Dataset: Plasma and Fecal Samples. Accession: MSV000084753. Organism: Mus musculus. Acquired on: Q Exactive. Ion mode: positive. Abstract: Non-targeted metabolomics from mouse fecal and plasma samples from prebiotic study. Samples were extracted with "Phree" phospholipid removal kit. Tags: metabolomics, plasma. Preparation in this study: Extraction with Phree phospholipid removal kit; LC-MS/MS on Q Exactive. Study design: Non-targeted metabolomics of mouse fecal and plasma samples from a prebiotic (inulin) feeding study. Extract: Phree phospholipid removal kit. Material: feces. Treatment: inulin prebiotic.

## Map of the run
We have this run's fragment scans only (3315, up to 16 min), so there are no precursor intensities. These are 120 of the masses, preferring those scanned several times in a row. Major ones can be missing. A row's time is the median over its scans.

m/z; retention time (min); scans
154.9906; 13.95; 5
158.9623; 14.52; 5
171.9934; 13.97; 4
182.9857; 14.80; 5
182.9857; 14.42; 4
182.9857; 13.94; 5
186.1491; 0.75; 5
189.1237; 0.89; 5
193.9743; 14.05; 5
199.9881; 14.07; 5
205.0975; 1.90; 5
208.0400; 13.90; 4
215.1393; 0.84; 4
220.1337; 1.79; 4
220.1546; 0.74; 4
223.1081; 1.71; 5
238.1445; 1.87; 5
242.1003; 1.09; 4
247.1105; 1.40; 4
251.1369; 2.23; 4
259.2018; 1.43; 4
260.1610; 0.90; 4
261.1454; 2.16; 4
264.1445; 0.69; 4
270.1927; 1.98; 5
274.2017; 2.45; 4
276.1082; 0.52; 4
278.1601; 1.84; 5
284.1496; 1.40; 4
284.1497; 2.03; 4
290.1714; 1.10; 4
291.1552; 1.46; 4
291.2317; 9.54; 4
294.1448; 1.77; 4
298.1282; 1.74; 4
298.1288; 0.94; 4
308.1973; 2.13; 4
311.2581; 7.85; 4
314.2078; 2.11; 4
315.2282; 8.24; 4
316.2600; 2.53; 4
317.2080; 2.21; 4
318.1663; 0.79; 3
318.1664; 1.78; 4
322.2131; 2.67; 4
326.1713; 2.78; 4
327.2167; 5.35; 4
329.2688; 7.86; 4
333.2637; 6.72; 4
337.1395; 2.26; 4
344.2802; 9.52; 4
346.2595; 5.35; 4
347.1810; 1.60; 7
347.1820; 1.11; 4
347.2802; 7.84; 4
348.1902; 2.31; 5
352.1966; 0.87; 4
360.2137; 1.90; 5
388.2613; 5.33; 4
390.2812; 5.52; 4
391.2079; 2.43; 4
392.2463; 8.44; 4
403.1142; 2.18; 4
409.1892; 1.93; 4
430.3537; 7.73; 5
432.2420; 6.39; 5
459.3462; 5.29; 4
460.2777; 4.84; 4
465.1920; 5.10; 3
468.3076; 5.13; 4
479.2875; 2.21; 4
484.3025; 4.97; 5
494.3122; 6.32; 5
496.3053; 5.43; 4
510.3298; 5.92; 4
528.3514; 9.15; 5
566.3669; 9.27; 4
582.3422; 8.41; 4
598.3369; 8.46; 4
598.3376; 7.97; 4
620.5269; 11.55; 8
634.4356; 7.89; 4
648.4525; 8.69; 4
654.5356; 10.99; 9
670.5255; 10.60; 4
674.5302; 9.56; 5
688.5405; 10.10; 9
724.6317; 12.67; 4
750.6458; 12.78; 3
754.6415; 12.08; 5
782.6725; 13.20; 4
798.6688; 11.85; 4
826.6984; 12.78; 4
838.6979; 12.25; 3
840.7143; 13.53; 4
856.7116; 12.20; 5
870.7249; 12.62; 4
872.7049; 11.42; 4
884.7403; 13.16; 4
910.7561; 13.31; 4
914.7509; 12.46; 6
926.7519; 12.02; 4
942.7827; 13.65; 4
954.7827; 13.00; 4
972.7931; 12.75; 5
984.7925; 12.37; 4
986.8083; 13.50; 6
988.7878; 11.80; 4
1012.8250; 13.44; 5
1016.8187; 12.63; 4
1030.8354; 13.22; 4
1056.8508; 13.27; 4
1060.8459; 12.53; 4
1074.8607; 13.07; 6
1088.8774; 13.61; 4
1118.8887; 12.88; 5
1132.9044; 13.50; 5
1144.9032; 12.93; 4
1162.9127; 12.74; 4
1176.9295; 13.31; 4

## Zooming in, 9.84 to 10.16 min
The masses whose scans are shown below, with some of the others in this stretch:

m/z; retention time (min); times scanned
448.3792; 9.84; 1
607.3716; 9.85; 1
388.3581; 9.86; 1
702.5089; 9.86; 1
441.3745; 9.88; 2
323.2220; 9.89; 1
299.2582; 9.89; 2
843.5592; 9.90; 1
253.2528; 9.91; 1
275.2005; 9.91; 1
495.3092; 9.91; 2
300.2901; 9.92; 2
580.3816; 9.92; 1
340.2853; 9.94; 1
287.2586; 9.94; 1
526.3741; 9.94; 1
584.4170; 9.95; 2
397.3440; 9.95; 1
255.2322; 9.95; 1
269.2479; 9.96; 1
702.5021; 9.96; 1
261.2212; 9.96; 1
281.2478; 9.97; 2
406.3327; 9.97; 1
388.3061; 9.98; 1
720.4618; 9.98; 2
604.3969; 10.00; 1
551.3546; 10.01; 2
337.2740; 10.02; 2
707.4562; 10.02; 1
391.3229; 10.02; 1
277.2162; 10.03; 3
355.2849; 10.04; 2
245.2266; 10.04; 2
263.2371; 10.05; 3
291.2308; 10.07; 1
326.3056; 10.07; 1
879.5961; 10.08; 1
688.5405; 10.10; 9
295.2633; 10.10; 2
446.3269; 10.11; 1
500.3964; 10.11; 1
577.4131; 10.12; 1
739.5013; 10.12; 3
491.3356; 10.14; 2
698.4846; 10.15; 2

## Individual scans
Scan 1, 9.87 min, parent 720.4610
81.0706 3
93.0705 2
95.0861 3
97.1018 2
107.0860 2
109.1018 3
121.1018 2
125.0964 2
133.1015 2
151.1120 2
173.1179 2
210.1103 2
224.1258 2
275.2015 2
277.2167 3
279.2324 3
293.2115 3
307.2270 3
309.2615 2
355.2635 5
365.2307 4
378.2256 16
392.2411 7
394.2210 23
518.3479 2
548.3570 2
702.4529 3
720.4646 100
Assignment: Best formula C40H58FN7O4 as [M+H]+; not identified further.
Fragment ions:
  m/z 81.0706 C6H9+
  m/z 95.0861 C7H11+
  m/z 97.1018 C7H13+
  m/z 109.1018 C8H13+
  m/z 125.0964 C8H13O+
  m/z 133.1015 C10H13+
  m/z 151.1120 C10H15O+
  m/z 173.1179 C9H17O3+
  m/z 210.1103 C7H12N7O+
  m/z 224.1258 C8H14N7O+
  m/z 277.2167 C18H29O2+
  m/z 279.2324 C18H31O2+
  m/z 309.2615 C12H33N6O3+
  m/z 394.2210 C17H28N7O4+
  m/z 518.3479 C26H44N7O4+
  m/z 702.4529 C40H57FN7O3+ (loss of H2O)
  m/z 720.4646 precursor

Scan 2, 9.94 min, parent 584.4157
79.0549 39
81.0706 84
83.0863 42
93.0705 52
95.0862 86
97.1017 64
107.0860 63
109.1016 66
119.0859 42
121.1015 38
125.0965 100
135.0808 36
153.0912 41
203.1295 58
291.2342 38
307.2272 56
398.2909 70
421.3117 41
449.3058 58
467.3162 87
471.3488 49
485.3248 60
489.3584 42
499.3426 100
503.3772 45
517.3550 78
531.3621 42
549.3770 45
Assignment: Best ion formula, uncertain: C32H58NO8+.
Fragment ions:
  m/z 79.0549 C6H7+
  m/z 81.0706 C6H9+
  m/z 83.0863 C6H11+
  m/z 93.0705 C7H9+
  m/z 95.0862 C7H11+
  m/z 97.1017 C7H13+
  m/z 107.0860 C8H11+
  m/z 109.1016 C8H13+
  m/z 119.0859 C9H11+
  m/z 121.1015 C9H13+
  m/z 125.0965 C8H13O+
  m/z 135.0808 C9H11O+
  m/z 153.0912 C9H13O2+
  m/z 307.2272 C19H31O3+
  m/z 398.2909 C22H40NO5+
  m/z 421.3117 C29H41O2+
  m/z 467.3162 C30H43O4+
  m/z 471.3488 C30H47O4+
  m/z 489.3584 C30H49O5+
  m/z 499.3426 C31H47O5+
  m/z 517.3550 C31H49O6+

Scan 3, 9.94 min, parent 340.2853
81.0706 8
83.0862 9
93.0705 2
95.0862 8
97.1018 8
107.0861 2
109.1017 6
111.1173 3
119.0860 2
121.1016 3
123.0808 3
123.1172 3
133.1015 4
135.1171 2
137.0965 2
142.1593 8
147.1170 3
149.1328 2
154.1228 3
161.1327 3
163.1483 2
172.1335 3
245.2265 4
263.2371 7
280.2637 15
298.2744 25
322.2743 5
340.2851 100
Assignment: The ion is C20H38NO3+.
Fragment ions:
  m/z 81.0706 C6H9+
  m/z 83.0862 C6H11+
  m/z 93.0705 C7H9+
  m/z 95.0862 C7H11+
  m/z 97.1018 C7H13+
  m/z 107.0861 C8H11+
  m/z 109.1017 C8H13+
  m/z 111.1173 C8H15+
  m/z 119.0860 C9H11+
  m/z 121.1016 C9H13+
  m/z 123.0808 C8H11O+
  m/z 123.1172 C9H15+
  m/z 133.1015 C10H13+
  m/z 135.1171 C10H15+
  m/z 137.0965 C9H13O+
  m/z 142.1593 C9H20N+
  m/z 147.1170 C11H15+
  m/z 149.1328 C11H17+
  m/z 154.1228 C9H16NO+
  m/z 161.1327 C12H17+
  m/z 163.1483 C12H19+
  m/z 172.1335 C9H18NO2+
  m/z 245.2265 C18H29+
  m/z 263.2371 C18H31O+ (loss of C2H7NO2)
  m/z 280.2637 C18H34NO+ (loss of C2H4O2)
  m/z 298.2744 C18H36NO2+ (loss of C2H2O)
  m/z 322.2743 C20H36NO2+ (loss of H2O)
  m/z 340.2851 precursor

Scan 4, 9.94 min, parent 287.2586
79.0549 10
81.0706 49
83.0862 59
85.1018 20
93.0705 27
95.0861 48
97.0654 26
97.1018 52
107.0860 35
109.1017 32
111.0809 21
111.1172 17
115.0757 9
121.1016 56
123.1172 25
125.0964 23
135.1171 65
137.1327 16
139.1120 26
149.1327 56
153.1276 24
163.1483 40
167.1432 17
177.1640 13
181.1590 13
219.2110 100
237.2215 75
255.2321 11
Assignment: C17H35O3+; most likely C17H34O3 as [M+H]+. No structure assigned.
Fragment ions:
  m/z 79.0549 C6H7+
  m/z 81.0706 C6H9+
  m/z 83.0862 C6H11+
  m/z 85.1018 C6H13+
  m/z 93.0705 C7H9+
  m/z 95.0861 C7H11+
  m/z 97.0654 C6H9O+
  m/z 97.1018 C7H13+
  m/z 107.0860 C8H11+
  m/z 109.1017 C8H13+
  m/z 111.0809 C7H11O+
  m/z 111.1172 C8H15+
  m/z 115.0757 C6H11O2+
  m/z 121.1016 C9H13+
  m/z 123.1172 C9H15+
  m/z 125.0964 C8H13O+
  m/z 135.1171 C10H15+
  m/z 137.1327 C10H17+
  m/z 139.1120 C9H15O+
  m/z 149.1327 C11H17+
  m/z 153.1276 C10H17O+
  m/z 219.2110 C16H27+
  m/z 237.2215 C16H29O+
  m/z 255.2321 C16H31O2+ (loss of CH4O)

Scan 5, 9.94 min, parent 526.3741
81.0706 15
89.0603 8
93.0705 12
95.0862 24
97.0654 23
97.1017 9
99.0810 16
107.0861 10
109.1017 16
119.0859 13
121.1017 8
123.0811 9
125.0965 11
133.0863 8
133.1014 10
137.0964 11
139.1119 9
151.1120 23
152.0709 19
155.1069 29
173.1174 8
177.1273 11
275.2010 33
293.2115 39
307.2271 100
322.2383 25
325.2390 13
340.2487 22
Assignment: Best ion formula, uncertain: C29H52NO7+.
Fragment ions:
  m/z 81.0706 C6H9+
  m/z 93.0705 C7H9+
  m/z 95.0862 C7H11+
  m/z 97.0654 C6H9O+
  m/z 97.1017 C7H13+
  m/z 99.0810 C6H11O+
  m/z 107.0861 C8H11+
  m/z 109.1017 C8H13+
  m/z 119.0859 C9H11+
  m/z 121.1017 C9H13+
  m/z 123.0811 C8H11O+
  m/z 125.0965 C8H13O+
  m/z 133.1014 C10H13+
  m/z 137.0964 C9H13O+
  m/z 139.1119 C9H15O+
  m/z 151.1120 C10H15O+
  m/z 152.0709 C8H10NO2+
  m/z 155.1069 C9H15O2+
  m/z 173.1174 C9H17O3+
  m/z 177.1273 C12H17O+
  m/z 275.2010 C18H27O2+
  m/z 293.2115 C18H29O3+
  m/z 307.2271 C19H31O3+
  m/z 322.2383 C19H32NO3+
  m/z 325.2390 C19H33O4+
  m/z 340.2487 C19H34NO4+

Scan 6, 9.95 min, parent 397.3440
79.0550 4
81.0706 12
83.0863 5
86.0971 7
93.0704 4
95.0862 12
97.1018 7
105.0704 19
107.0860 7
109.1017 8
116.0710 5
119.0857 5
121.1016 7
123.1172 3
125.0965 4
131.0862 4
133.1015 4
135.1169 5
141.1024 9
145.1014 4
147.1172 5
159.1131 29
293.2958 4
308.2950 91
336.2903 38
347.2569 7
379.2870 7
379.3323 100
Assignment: Formula candidates: C23H45N2O3+ 0.87. The first would be C23H44N2O3 as [M+H]+. Under C23H45N2O3+: fragment formulas: 379.3323 C23H43N2O2+, 336.2903 C21H38NO2+, 308.2950 C20H38NO+, 159.1131 C7H15N2O2+, 147.1172 C11H15+, 141.1024 C7H13N2O+, 135.1169 C10H15+, 131.0862 C10H11+, 125.0965 C8H13O+, 121.1016 C9H13+, 119.0857 C9H11+, 116.0710 C5H10NO2+, 109.1017 C8H13+, 107.0860 C8H11+, 105.0704 C8H9+, 97.1018 C7H13+, 95.0862 C7H11+, 93.0704 C7H9+, 86.0971 C5H12N+, 83.0863 C6H11+, 81.0706 C6H9+, 79.0550 C6H7+.

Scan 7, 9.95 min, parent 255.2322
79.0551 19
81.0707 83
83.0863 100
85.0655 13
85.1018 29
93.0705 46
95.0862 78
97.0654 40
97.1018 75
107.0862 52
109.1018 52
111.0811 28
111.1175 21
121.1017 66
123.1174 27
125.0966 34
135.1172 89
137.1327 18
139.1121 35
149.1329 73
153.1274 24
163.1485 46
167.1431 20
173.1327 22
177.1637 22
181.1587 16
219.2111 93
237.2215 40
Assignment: The ion is C16H31O2+.
Fragment ions:
  m/z 79.0551 C6H7+
  m/z 81.0707 C6H9+
  m/z 83.0863 C6H11+
  m/z 85.0655 C5H9O+
  m/z 85.1018 C6H13+
  m/z 93.0705 C7H9+
  m/z 95.0862 C7H11+
  m/z 97.0654 C6H9O+
  m/z 97.1018 C7H13+
  m/z 107.0862 C8H11+
  m/z 109.1018 C8H13+
  m/z 111.0811 C7H11O+
  m/z 111.1175 C8H15+
  m/z 121.1017 C9H13+
  m/z 123.1174 C9H15+
  m/z 125.0966 C8H13O+
  m/z 135.1172 C10H15+
  m/z 137.1327 C10H17+
  m/z 139.1121 C9H15O+
  m/z 153.1274 C10H17O+
  m/z 167.1431 C11H19O+ (loss of C5H12O)
  m/z 177.1637 C13H21+
  m/z 181.1587 C12H21O+ (loss of C4H10O)
  m/z 219.2111 C16H27+ (loss of 2 H2O)
  m/z 237.2215 C16H29O+ (loss of H2O)

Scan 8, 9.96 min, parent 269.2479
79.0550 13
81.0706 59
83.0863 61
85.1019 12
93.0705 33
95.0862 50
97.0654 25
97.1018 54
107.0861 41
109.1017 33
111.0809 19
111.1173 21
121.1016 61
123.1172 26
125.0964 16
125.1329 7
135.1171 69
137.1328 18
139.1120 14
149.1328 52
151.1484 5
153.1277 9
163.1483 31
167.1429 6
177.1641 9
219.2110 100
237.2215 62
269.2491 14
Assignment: Appears at about the same time as scan 4, and together they fit one molecule, C17H34O3, as [M+H]+ there and [M+H-H2O]+ here. So this ion is probably C17H33O2+.
Structure candidates for C17H34O3 [M+H-H2O]+, most likely first:
  methyl 7-hydroxyhexadecanoate, CCCCCCCCCC(O)CCCCCC(=O)OC (0.07)
  methyl 10-hydroxyhexadecanoate, CCCCCCC(O)CCCCCCCCC(=O)OC (0.07)
  methyl 8-hydroxyhexadecanoate, CCCCCCCCC(O)CCCCCCC(=O)OC (0.06)
  methyl 6-hydroxyhexadecanoate, CCCCCCCCCCC(O)CCCCC(=O)OC (0.05)
  methyl 9-hydroxyhexadecanoate, CCCCCCCC(O)CCCCCCCC(=O)OC (0.03)
  not listed (0.72)
Fragment ions:
  m/z 79.0550 C6H7+
  m/z 81.0706 C6H9+
  m/z 83.0863 C6H11+
  m/z 85.1019 C6H13+
  m/z 93.0705 C7H9+
  m/z 95.0862 C7H11+
  m/z 97.0654 C6H9O+
  m/z 97.1018 C7H13+
  m/z 107.0861 C8H11+
  m/z 109.1017 C8H13+
  m/z 111.0809 C7H11O+
  m/z 111.1173 C8H15+
  m/z 121.1016 C9H13+
  m/z 123.1172 C9H15+
  m/z 125.0964 C8H13O+
  m/z 125.1329 C9H17+
  m/z 135.1171 C10H15+
  m/z 137.1328 C10H17+
  m/z 139.1120 C9H15O+
  m/z 151.1484 C11H19+
  m/z 153.1277 C10H17O+
  m/z 167.1429 C11H19O+
  m/z 219.2110 C16H27+
  m/z 237.2215 C16H29O+ (loss of CH4O)
  m/z 269.2491 precursor

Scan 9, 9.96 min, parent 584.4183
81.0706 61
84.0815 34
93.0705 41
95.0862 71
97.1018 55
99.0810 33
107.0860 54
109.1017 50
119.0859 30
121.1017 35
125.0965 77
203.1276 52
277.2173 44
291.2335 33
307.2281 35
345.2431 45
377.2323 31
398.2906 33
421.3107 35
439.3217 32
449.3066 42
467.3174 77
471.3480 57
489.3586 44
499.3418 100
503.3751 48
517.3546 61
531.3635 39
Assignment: Best ion formula, uncertain: C32H58NO8+.
Fragment ions:
  m/z 81.0706 C6H9+
  m/z 93.0705 C7H9+
  m/z 95.0862 C7H11+
  m/z 97.1018 C7H13+
  m/z 99.0810 C6H11O+
  m/z 107.0860 C8H11+
  m/z 109.1017 C8H13+
  m/z 119.0859 C9H11+
  m/z 121.1017 C9H13+
  m/z 125.0965 C8H13O+
  m/z 203.1276 C10H19O4+
  m/z 277.2173 C18H29O2+
  m/z 291.2335 C19H31O2+
  m/z 307.2281 C19H31O3+
  m/z 398.2906 C22H40NO5+
  m/z 421.3107 C29H41O2+
  m/z 439.3217 C29H43O3+
  m/z 467.3174 C30H43O4+
  m/z 471.3480 C30H47O4+
  m/z 489.3586 C30H49O5+
  m/z 499.3418 C31H47O5+
  m/z 503.3751 C31H51O5+
  m/z 517.3546 C31H49O6+

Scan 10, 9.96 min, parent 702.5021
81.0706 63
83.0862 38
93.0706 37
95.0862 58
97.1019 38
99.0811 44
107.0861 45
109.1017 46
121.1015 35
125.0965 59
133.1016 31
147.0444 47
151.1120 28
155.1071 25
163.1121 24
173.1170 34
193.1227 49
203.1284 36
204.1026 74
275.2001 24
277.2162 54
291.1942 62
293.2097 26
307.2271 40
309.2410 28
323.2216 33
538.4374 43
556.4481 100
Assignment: Small ions: 163.1121 C11H15O+, 155.1071 C9H15O2+, 151.1120 C10H15O+, 133.1016 C10H13+, 125.0965 C8H13O+, 121.1015 C9H13+, 109.1017 C8H13+, 107.0861 C8H11+, 99.0811 C6H11O+, 97.1019 C7H13+, 95.0862 C7H11+, 93.0706 C7H9+, 83.0862 C6H11+, 81.0706 C6H9+.

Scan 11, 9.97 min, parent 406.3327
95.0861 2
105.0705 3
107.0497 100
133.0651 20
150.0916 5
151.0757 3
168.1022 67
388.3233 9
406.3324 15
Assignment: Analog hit: 3-hydroxyoctadecanoyl 3-methoxytyramine | CCCCCCCCCCCCCCCC(O)CC(=O)NCCc1ccc(O)c(OC)c1 | [M+H]+ | delta -44.0262 | -C2H4O. That gives C25H43NO3 ([M+H]+). Treat the relationship as a lead only.
Fragment ions:
  m/z 95.0861 C7H11+
  m/z 107.0497 C7H7O+
  m/z 151.0757 C9H11O2+
  m/z 168.1022 C9H14NO2+
  m/z 388.3233 C25H42NO2+ (loss of H2O)
  m/z 406.3324 precursor

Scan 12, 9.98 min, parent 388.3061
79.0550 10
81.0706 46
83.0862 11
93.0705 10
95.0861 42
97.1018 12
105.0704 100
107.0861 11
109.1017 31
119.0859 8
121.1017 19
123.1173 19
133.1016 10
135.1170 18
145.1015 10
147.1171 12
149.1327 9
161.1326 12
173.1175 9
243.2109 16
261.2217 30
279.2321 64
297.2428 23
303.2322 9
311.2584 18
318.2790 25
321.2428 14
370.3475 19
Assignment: C21H42NO5+; most likely C21H38O5 as [M+NH4]+. No structure assigned. A better scan would help confirm this.
Structure candidates for C21H38O5 [M+NH4]+, most likely first:
  CCCCCCC(CC1OC1CCCCCCCC(=O)OC)OC(C)=O (0.13)
  not listed (0.87)
Fragment ions:
  m/z 79.0550 C6H7+
  m/z 81.0706 C6H9+
  m/z 83.0862 C6H11+
  m/z 93.0705 C7H9+
  m/z 95.0861 C7H11+
  m/z 97.1018 C7H13+
  m/z 105.0704 C8H9+
  m/z 107.0861 C8H11+
  m/z 109.1017 C8H13+
  m/z 119.0859 C9H11+
  m/z 121.1017 C9H13+
  m/z 123.1173 C9H15+
  m/z 133.1016 C10H13+
  m/z 135.1170 C10H15+
  m/z 145.1015 C11H13+
  m/z 147.1171 C11H15+
  m/z 149.1327 C11H17+
  m/z 161.1326 C12H17+
  m/z 173.1175 C9H17O3+
  m/z 243.2109 C18H27+
  m/z 261.2217 C18H29O+
  m/z 279.2321 C18H31O2+
  m/z 297.2428 C18H33O3+ (loss of C3H9NO2)
  m/z 303.2322 C20H31O2+
  m/z 311.2584 C19H35O3+ (loss of C2H7NO2)
  m/z 321.2428 C20H33O3+

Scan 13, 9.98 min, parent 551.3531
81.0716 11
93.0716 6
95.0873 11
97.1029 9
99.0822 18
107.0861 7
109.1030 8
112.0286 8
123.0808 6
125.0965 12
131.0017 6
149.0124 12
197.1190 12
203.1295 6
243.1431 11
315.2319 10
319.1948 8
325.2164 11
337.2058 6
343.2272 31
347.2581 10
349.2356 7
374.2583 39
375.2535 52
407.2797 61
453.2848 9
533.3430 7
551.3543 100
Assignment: Neutral losses: H2O to 533.3430. Small ions: 125.0965 C8H13O+, 123.0808 C8H11O+, 107.0861 C8H11+.

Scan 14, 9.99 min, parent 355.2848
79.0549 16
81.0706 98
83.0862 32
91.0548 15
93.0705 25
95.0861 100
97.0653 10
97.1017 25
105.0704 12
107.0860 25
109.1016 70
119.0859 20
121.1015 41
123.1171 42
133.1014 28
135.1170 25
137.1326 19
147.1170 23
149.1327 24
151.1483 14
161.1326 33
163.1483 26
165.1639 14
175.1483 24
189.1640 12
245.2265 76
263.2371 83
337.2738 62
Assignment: C21H39O4+; most likely C21H38O4 as [M+H]+. No structure assigned.
Fragment ions:
  m/z 79.0549 C6H7+
  m/z 81.0706 C6H9+
  m/z 83.0862 C6H11+
  m/z 91.0548 C7H7+
  m/z 93.0705 C7H9+
  m/z 95.0861 C7H11+
  m/z 97.0653 C6H9O+
  m/z 97.1017 C7H13+
  m/z 105.0704 C8H9+
  m/z 107.0860 C8H11+
  m/z 109.1016 C8H13+
  m/z 119.0859 C9H11+
  m/z 121.1015 C9H13+
  m/z 123.1171 C9H15+
  m/z 133.1014 C10H13+
  m/z 135.1170 C10H15+
  m/z 137.1326 C10H17+
  m/z 147.1170 C11H15+
  m/z 149.1327 C11H17+
  m/z 151.1483 C11H19+
  m/z 161.1326 C12H17+
  m/z 163.1483 C12H19+
  m/z 165.1639 C12H21+
  m/z 175.1483 C13H19+
  m/z 189.1640 C14H21+
  m/z 245.2265 C18H29+
  m/z 263.2371 C18H31O+ (loss of C3H8O3)
  m/z 337.2738 C21H37O3+ (loss of H2O)

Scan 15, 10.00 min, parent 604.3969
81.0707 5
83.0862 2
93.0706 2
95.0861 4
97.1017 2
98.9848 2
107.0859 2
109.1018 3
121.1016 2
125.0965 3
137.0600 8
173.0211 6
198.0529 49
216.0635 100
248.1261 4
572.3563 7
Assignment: Formula candidates: C31H59NO8P+ 0.39.

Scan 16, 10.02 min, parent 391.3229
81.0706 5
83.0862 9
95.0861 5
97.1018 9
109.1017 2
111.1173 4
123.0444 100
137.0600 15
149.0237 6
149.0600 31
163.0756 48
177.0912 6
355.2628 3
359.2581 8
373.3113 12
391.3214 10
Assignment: The ion is C25H43O3+.
Structure candidates for C25H42O3 [M+H]+, most likely first:
  1-(3,5-dihydroxyphenyl)nonadecan-2-one, CCCCCCCCCCCCCCCCCC(=O)Cc1cc(O)cc(O)c1 (0.10)
  OCCCCCCCCCCC=CCCCCCCCc1cc(O)cc(O)c1 (in silico) (0.03)
  not listed (0.87)
Fragment ions:
  m/z 81.0706 C6H9+
  m/z 83.0862 C6H11+
  m/z 95.0861 C7H11+
  m/z 97.1018 C7H13+
  m/z 123.0444 C7H7O2+
  m/z 137.0600 C8H9O2+
  m/z 149.0600 C9H9O2+
  m/z 163.0756 C10H11O2+
  m/z 177.0912 C11H13O2+
  m/z 373.3113 C25H41O2+ (loss of H2O)
  m/z 391.3214 precursor

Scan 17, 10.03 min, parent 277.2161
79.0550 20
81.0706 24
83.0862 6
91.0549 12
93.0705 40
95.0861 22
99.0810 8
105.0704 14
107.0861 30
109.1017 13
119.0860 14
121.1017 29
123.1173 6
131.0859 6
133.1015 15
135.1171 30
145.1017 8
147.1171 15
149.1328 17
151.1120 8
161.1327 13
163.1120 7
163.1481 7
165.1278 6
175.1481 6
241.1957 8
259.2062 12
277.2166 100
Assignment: The ion is C18H29O2+.
Fragment ions:
  m/z 79.0550 C6H7+
  m/z 81.0706 C6H9+
  m/z 83.0862 C6H11+
  m/z 91.0549 C7H7+
  m/z 93.0705 C7H9+
  m/z 95.0861 C7H11+
  m/z 99.0810 C6H11O+
  m/z 105.0704 C8H9+
  m/z 107.0861 C8H11+
  m/z 109.1017 C8H13+
  m/z 119.0860 C9H11+
  m/z 121.1017 C9H13+
  m/z 123.1173 C9H15+
  m/z 131.0859 C10H11+
  m/z 133.1015 C10H13+
  m/z 135.1171 C10H15+
  m/z 145.1017 C11H13+
  m/z 147.1171 C11H15+
  m/z 149.1328 C11H17+
  m/z 151.1120 C10H15O+
  m/z 161.1327 C12H17+
  m/z 163.1120 C11H15O+
  m/z 163.1481 C12H19+
  m/z 165.1278 C11H17O+
  m/z 175.1481 C13H19+
  m/z 241.1957 C18H25+ (loss of 2 H2O)
  m/z 259.2062 C18H27O+ (loss of H2O)
  m/z 277.2166 precursor

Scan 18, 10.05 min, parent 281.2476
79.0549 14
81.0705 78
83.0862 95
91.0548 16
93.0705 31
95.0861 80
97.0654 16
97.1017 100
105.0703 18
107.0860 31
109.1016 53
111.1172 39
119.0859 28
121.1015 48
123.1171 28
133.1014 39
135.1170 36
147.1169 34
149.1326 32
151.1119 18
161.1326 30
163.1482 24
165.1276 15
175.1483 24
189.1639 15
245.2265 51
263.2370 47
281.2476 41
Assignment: The ion is C18H33O2+.
Fragment ions:
  m/z 79.0549 C6H7+
  m/z 81.0705 C6H9+
  m/z 83.0862 C6H11+
  m/z 91.0548 C7H7+
  m/z 93.0705 C7H9+
  m/z 95.0861 C7H11+
  m/z 97.0654 C6H9O+
  m/z 97.1017 C7H13+
  m/z 105.0703 C8H9+
  m/z 107.0860 C8H11+
  m/z 109.1016 C8H13+
  m/z 111.1172 C8H15+
  m/z 119.0859 C9H11+
  m/z 121.1015 C9H13+
  m/z 123.1171 C9H15+
  m/z 133.1014 C10H13+
  m/z 135.1170 C10H15+
  m/z 147.1169 C11H15+
  m/z 149.1326 C11H17+
  m/z 151.1119 C10H15O+
  m/z 163.1482 C12H19+
  m/z 165.1276 C11H17O+
  m/z 245.2265 C18H29+ (loss of 2 H2O)
  m/z 263.2370 C18H31O+ (loss of H2O)
  m/z 281.2476 precursor

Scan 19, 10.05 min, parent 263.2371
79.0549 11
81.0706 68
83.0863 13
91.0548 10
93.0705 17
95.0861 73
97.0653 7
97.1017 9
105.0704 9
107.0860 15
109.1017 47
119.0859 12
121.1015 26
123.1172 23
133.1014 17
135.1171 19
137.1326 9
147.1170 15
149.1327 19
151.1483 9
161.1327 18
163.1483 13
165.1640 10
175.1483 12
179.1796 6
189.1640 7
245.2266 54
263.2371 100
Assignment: The ion is C18H31O+. Class: Fatty Acyls. May be an in-source fragment.
Fragment ions:
  m/z 79.0549 C6H7+
  m/z 81.0706 C6H9+
  m/z 83.0863 C6H11+
  m/z 91.0548 C7H7+
  m/z 93.0705 C7H9+
  m/z 95.0861 C7H11+
  m/z 97.0653 C6H9O+
  m/z 97.1017 C7H13+
  m/z 105.0704 C8H9+
  m/z 107.0860 C8H11+
  m/z 109.1017 C8H13+
  m/z 119.0859 C9H11+
  m/z 121.1015 C9H13+
  m/z 123.1172 C9H15+
  m/z 133.1014 C10H13+
  m/z 135.1171 C10H15+
  m/z 137.1326 C10H17+
  m/z 147.1170 C11H15+
  m/z 149.1327 C11H17+
  m/z 151.1483 C11H19+
  m/z 161.1327 C12H17+
  m/z 163.1483 C12H19+
  m/z 165.1640 C12H21+ (loss of C6H10O)
  m/z 175.1483 C13H19+ (loss of C5H12O)
  m/z 179.1796 C13H23+ (loss of C5H8O)
  m/z 189.1640 C14H21+ (loss of C4H10O)
  m/z 245.2266 C18H29+ (loss of H2O)
  m/z 263.2371 precursor

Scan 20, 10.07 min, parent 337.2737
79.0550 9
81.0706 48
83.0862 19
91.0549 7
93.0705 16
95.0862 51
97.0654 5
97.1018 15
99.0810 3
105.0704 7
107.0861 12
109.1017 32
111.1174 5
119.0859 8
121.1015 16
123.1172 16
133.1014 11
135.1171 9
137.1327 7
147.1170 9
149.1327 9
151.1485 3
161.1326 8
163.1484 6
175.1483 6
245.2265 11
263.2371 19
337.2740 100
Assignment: Elutes with scan 14, and the two masses fit one molecule, C21H38O4, as [M+H]+ there and [M+H-H2O]+ here. That would make the ion C21H37O3+.
Fragment ions:
  m/z 79.0550 C6H7+
  m/z 81.0706 C6H9+
  m/z 83.0862 C6H11+
  m/z 91.0549 C7H7+
  m/z 93.0705 C7H9+
  m/z 95.0862 C7H11+
  m/z 97.0654 C6H9O+
  m/z 97.1018 C7H13+
  m/z 99.0810 C6H11O+
  m/z 105.0704 C8H9+
  m/z 107.0861 C8H11+
  m/z 109.1017 C8H13+
  m/z 111.1174 C8H15+
  m/z 119.0859 C9H11+
  m/z 121.1015 C9H13+
  m/z 123.1172 C9H15+
  m/z 133.1014 C10H13+
  m/z 135.1171 C10H15+
  m/z 137.1327 C10H17+
  m/z 147.1170 C11H15+
  m/z 149.1327 C11H17+
  m/z 151.1485 C11H19+
  m/z 161.1326 C12H17+
  m/z 163.1484 C12H19+
  m/z 175.1483 C13H19+
  m/z 245.2265 C18H29+ (loss of C3H8O3)
  m/z 263.2371 C18H31O+ (loss of C3H6O2)
  m/z 337.2740 precursor

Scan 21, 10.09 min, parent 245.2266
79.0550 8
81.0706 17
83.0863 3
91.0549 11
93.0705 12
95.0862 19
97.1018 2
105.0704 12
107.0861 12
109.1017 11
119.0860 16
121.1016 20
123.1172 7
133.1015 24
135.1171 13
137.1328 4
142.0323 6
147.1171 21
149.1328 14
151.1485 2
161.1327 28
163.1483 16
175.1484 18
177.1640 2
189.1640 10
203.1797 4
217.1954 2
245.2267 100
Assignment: The ion is C18H29+.
Fragment ions:
  m/z 79.0550 C6H7+
  m/z 81.0706 C6H9+
  m/z 83.0863 C6H11+
  m/z 91.0549 C7H7+
  m/z 93.0705 C7H9+
  m/z 95.0862 C7H11+
  m/z 97.1018 C7H13+
  m/z 105.0704 C8H9+
  m/z 107.0861 C8H11+
  m/z 109.1017 C8H13+
  m/z 119.0860 C9H11+
  m/z 121.1016 C9H13+
  m/z 123.1172 C9H15+
  m/z 133.1015 C10H13+
  m/z 135.1171 C10H15+
  m/z 137.1328 C10H17+
  m/z 147.1171 C11H15+ (loss of C7H14)
  m/z 149.1328 C11H17+ (loss of C7H12)
  m/z 151.1485 C11H19+ (loss of C7H10)
  m/z 161.1327 C12H17+ (loss of C6H12)
  m/z 163.1483 C12H19+ (loss of C6H10)
  m/z 175.1484 C13H19+ (loss of C5H10)
  m/z 177.1640 C13H21+ (loss of C5H8)
  m/z 189.1640 C14H21+ (loss of C4H8)
  m/z 203.1797 C15H23+ (loss of C3H6)
  m/z 217.1954 C16H25+ (loss of C2H4)
  m/z 245.2267 precursor

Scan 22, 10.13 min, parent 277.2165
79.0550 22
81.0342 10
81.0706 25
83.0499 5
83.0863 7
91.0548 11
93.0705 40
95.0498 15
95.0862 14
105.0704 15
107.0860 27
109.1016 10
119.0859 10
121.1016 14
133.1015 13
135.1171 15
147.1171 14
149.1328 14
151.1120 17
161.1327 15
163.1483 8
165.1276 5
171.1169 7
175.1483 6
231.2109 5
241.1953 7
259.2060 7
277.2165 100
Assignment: The ion is C18H29O2+. May be an in-source fragment.
Fragment ions:
  m/z 79.0550 C6H7+
  m/z 81.0342 C5H5O+
  m/z 81.0706 C6H9+
  m/z 83.0499 C5H7O+
  m/z 83.0863 C6H11+
  m/z 91.0548 C7H7+
  m/z 93.0705 C7H9+
  m/z 95.0498 C6H7O+
  m/z 95.0862 C7H11+
  m/z 105.0704 C8H9+
  m/z 107.0860 C8H11+
  m/z 109.1016 C8H13+
  m/z 119.0859 C9H11+
  m/z 121.1016 C9H13+
  m/z 133.1015 C10H13+
  m/z 135.1171 C10H15+
  m/z 147.1171 C11H15+
  m/z 149.1328 C11H17+
  m/z 151.1120 C10H15O+
  m/z 161.1327 C12H17+
  m/z 163.1483 C12H19+
  m/z 165.1276 C11H17O+
  m/z 175.1483 C13H19+
  m/z 231.2109 C17H27+ (loss of CH2O2)
  m/z 241.1953 C18H25+ (loss of 2 H2O)
  m/z 259.2060 C18H27O+ (loss of H2O)
  m/z 277.2165 precursor

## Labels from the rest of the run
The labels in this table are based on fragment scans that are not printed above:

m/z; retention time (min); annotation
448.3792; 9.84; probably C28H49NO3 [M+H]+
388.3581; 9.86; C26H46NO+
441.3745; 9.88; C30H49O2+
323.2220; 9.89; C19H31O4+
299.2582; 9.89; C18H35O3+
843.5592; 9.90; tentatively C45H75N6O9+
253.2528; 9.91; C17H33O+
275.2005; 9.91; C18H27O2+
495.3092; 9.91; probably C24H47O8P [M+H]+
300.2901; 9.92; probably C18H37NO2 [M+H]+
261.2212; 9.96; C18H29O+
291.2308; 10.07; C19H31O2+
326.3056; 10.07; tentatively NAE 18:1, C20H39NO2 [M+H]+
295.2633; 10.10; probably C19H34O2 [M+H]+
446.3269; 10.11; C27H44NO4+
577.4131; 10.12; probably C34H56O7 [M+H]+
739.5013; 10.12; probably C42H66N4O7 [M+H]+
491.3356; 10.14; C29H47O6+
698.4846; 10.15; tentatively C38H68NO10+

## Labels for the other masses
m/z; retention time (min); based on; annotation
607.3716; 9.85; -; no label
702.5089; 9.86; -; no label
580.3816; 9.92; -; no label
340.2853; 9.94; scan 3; C20H38NO3+
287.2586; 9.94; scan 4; probably C17H34O3 [M+H]+
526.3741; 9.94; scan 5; tentatively C29H52NO7+
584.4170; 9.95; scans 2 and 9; tentatively C32H58NO8+
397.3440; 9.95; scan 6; no label
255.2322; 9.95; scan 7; C16H31O2+
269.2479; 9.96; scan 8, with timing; probably [M+H-H2O]+ of the molecule that gives 287.2586 (C17H34O3)
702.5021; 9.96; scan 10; no label
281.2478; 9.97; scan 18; C18H33O2+
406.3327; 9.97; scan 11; probably C25H43NO3 [M+H]+
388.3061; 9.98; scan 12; probably C21H38O5 [M+NH4]+
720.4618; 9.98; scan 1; probably C40H58FN7O4 [M+H]+
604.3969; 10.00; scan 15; no label
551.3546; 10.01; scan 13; no label
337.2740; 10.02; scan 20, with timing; probably [M+H-H2O]+ of the molecule that gives 355.2849 (C21H38O4)
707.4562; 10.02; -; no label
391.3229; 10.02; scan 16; C25H43O3+
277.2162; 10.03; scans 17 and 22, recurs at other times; C18H29O2+ (perhaps background, or a peak's tail)
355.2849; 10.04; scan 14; probably C21H38O4 [M+H]+
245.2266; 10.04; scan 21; C18H29+
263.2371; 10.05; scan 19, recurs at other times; C18H31O+ (perhaps background, or a peak's tail)
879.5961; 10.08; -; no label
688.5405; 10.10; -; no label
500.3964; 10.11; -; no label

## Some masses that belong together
- At 9.94 min, 2 masses probably come from one molecule, C17H34O3: 287.2586 [M+H]+ and 269.2479 [M+H-H2O]+.
- At 10.04 min, 2 masses probably come from one molecule, C21H38O4: 355.2849 [M+H]+ and 337.2740 [M+H-H2O]+.